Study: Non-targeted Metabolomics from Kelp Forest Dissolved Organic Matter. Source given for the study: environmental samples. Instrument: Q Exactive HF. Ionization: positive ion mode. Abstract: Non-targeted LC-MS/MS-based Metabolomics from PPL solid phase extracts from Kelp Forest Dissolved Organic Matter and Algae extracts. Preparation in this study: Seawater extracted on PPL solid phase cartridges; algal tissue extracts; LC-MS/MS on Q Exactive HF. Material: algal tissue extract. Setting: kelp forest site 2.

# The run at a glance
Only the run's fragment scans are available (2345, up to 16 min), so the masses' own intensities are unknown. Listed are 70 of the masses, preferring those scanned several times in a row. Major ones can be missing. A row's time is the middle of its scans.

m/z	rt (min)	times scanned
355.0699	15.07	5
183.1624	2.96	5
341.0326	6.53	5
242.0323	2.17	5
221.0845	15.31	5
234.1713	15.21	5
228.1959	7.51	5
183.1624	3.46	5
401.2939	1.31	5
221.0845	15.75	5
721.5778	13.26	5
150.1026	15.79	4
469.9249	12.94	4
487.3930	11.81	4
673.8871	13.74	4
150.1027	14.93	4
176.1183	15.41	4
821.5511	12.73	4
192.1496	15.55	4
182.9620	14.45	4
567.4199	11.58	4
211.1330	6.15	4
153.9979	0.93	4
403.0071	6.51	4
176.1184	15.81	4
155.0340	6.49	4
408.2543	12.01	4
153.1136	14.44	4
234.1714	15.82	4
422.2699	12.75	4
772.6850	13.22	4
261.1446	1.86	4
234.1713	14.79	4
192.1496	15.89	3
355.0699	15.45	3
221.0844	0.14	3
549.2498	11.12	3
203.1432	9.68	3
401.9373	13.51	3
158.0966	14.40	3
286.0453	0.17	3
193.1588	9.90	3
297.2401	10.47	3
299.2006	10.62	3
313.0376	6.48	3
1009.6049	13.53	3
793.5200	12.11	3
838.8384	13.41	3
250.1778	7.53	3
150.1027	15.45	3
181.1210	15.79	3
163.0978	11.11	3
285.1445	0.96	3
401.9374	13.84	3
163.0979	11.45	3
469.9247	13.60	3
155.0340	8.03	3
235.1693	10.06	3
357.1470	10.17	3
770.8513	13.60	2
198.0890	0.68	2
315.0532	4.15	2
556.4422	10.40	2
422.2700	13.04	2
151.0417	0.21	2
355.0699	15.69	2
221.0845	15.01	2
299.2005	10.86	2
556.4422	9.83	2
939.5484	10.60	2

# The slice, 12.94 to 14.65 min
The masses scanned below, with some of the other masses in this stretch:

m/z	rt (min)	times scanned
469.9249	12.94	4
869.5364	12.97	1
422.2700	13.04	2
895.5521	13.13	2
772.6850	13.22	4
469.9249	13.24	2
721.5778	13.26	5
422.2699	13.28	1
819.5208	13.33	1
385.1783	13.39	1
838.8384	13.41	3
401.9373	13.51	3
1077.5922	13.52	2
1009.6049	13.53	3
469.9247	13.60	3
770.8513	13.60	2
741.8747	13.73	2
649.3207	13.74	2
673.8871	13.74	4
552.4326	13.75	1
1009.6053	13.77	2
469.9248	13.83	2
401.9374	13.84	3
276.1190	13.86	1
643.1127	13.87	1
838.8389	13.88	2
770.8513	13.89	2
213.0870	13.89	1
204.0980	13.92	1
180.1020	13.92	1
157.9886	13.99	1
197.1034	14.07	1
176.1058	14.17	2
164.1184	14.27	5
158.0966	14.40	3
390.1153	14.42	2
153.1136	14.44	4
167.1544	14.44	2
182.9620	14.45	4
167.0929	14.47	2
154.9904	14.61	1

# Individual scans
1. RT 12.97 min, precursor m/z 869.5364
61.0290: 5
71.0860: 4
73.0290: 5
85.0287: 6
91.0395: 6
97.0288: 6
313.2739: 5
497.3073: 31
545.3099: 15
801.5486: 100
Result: Small ions: 97.0288 C5H5O2+, 91.0395 C3H7O3+, 85.0287 C4H5O2+, 61.0290 C2H5O2+.

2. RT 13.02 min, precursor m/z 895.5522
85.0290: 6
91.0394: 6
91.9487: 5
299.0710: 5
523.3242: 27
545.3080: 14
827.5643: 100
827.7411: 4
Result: Small ions: 91.0394 C3H7O3+, 85.0290 C4H5O2+.

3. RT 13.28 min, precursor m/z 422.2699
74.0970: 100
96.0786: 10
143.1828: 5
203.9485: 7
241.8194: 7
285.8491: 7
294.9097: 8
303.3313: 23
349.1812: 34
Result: Small ions: 74.0970 C4H12N+. Ranked ion formulas (unconfirmed): C27H36NO3+ 0.21.

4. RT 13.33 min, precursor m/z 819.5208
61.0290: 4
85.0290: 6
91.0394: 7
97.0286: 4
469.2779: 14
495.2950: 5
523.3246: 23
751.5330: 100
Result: Small ions: 91.0394 C3H7O3+, 85.0290 C4H5O2+.

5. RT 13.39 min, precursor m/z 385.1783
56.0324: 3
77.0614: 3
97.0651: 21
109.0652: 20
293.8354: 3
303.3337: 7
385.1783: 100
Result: Small ions: 109.0652 C7H9O+, 97.0651 C6H9O+.

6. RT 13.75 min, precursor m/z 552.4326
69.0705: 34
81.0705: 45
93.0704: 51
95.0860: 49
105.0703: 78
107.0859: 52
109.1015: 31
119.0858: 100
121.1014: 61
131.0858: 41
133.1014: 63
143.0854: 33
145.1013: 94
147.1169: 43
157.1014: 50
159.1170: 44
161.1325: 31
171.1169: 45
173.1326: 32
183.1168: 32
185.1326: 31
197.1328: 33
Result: Small ions: 173.1326 C13H17+, 171.1169 C13H15+, 161.1325 C12H17+, 159.1170 C12H15+, 157.1014 C12H13+, 147.1169 C11H15+, 145.1013 C11H13+, 133.1014 C10H13+, 131.0858 C10H11+, 121.1014 C9H13+, 119.0858 C9H11+, 109.1015 C8H13+, 107.0859 C8H11+, 105.0703 C8H9+, 95.0860 C7H11+, 93.0704 C7H9+, 81.0705 C6H9+, 69.0705 C5H9+.

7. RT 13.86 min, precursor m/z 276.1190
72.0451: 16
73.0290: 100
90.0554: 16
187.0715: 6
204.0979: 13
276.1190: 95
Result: Ion formula C10H18N3O6+; adduct and structure open. (p = 0.96).
Annotated peaks: 72.0451 C3H6NO+; 73.0290 C3H5O2+; 90.0554 C3H8NO2+ (loss of C7H10N2O4); 187.0715 C7H11N2O4+ (loss of C3H7NO2); 204.0979 C7H14N3O4+ (loss of C3H4O2); 276.1190 C10H18N3O6+ (precursor)

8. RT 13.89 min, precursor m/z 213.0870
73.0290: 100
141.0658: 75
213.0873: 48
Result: C9H13N2O4+; most likely C9H12N2O4 as [M+H]+. No structure assigned. (p = 0.84).
Annotated peaks: 73.0290 C3H5O2+ (loss of C6H8N2O2); 141.0658 C6H9N2O2+ (loss of C3H4O2); 213.0873 C9H13N2O4+ (precursor)
Candidates for C9H12N2O4 [M+H]+, with the chance of each: 3-[3-(2-carboxyethyl)imidazol-3-ium-1-yl]propanoic acid, O=C([O-])CC[n+]1ccn(CCC(=O)O)c1: 12%; not listed: 88%

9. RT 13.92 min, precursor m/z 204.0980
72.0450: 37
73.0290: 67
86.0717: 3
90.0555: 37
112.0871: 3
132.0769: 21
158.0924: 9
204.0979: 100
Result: Best ion formula, uncertain: C7H14N3O4+. (p = 0.82).
Annotated peaks: 72.0450 C3H6NO+ (loss of C4H8N2O3); 73.0290 C3H5O2+ (loss of C4H9N3O2); 86.0717 C3H8N3+ (loss of C4H6O4); 90.0555 C3H8NO2+ (loss of C4H6N2O2); 112.0871 C5H10N3+ (loss of C2H4O4); 132.0769 C4H10N3O2+ (loss of C3H4O2); 158.0924 C6H12N3O2+ (loss of CH2O2); 204.0979 C7H14N3O4+ (precursor)

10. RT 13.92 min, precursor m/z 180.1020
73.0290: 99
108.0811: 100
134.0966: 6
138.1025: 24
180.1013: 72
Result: Ion formula C10H14NO2+; adduct and structure open. (p = 1.00).
Annotated peaks: 73.0290 C3H5O2+ (loss of C7H9N); 108.0811 C7H10N+ (loss of C3H4O2); 134.0966 C9H12N+ (loss of CH2O2); 180.1013 C10H14NO2+ (precursor)

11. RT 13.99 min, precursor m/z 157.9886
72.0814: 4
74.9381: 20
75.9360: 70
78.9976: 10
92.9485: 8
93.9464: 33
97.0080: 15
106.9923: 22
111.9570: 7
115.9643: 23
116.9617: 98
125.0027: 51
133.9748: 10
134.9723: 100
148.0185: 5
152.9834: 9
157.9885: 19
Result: Likely inorganic or metal-containing ion. (p = 0.80)

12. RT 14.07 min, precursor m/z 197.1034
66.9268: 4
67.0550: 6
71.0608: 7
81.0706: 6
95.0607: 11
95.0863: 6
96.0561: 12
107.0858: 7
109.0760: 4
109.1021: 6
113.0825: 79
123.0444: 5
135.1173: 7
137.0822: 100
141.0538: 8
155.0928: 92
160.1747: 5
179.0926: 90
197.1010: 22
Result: C8H13N4O2+; most likely C8H12N4O2 as [M+H]+. No structure assigned. (p = 0.98).
Annotated peaks: 67.0550 C5H7+ (loss of C3H6N4O2); 71.0608 C3H7N2+ (loss of C5H6N2O2); 81.0706 C6H9+ (loss of C2H4N4O2); 95.0607 C5H7N2+ (loss of C3H6N2O2); 96.0561 C4H6N3+ (loss of C4H7NO2); 109.0760 C6H9N2+ (loss of C2H4N2O2); 113.0825 C4H9N4+ (loss of C4H4O2); 137.0822 C6H9N4+ (loss of C2H4O2); 155.0928 C6H11N4O+ (loss of C2H2O); 179.0926 C8H11N4O+ (loss of H2O)

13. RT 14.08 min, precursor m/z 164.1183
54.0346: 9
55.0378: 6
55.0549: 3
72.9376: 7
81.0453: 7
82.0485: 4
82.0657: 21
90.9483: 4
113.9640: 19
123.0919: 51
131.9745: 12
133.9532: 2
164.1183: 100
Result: Best ion formula, uncertain: C9H14N3+. The call may need more than this one scan. (p = 0.84).
Annotated peaks: 54.0346 C3H4N+ (loss of C6H10N2); 55.0549 C4H7+ (loss of C5H7N3); 81.0453 C4H5N2+ (loss of C5H9N); 82.0657 C5H8N+ (loss of C4H6N2); 123.0919 C7H11N2+ (loss of C2H3N); 164.1183 C9H14N3+ (precursor)

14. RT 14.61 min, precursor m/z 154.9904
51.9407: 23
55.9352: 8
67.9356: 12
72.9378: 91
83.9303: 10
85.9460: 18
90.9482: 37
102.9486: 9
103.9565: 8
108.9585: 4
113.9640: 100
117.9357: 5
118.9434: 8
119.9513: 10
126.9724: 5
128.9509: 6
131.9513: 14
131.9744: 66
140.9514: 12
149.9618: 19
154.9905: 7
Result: Likely inorganic or metal-containing ion. (p = 0.80)

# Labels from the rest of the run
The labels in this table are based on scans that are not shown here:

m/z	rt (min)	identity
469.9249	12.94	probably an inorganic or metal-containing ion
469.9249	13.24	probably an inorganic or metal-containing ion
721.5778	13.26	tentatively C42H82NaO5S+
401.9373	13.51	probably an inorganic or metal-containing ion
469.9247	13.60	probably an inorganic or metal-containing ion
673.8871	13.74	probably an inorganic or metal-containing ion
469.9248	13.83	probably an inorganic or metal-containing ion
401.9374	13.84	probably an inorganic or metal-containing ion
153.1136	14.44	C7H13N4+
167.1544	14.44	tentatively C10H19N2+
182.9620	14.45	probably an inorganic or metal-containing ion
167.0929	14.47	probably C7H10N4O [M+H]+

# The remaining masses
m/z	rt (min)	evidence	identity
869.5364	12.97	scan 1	unassigned
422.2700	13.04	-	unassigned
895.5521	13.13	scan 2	unassigned
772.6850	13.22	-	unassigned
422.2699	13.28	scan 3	unassigned
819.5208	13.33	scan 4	unassigned
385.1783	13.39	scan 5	unassigned
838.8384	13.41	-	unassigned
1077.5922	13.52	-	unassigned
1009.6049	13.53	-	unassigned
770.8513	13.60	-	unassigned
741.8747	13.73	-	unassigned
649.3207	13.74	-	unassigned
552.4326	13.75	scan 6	unassigned
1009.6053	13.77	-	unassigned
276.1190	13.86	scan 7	C10H18N3O6+
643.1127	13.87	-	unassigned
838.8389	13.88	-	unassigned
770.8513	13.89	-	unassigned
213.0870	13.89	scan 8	probably C9H12N2O4 [M+H]+
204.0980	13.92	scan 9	tentatively C7H14N3O4+
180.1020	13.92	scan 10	C10H14NO2+
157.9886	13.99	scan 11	probably an inorganic or metal-containing ion
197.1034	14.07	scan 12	probably C8H12N4O2 [M+H]+
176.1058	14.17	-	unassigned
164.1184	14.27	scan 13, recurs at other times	tentatively C9H14N3+ (perhaps background, or a peak's tail)
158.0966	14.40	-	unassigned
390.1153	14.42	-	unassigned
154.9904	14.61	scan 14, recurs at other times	probably an inorganic or metal-containing ion (perhaps background, or a peak's tail)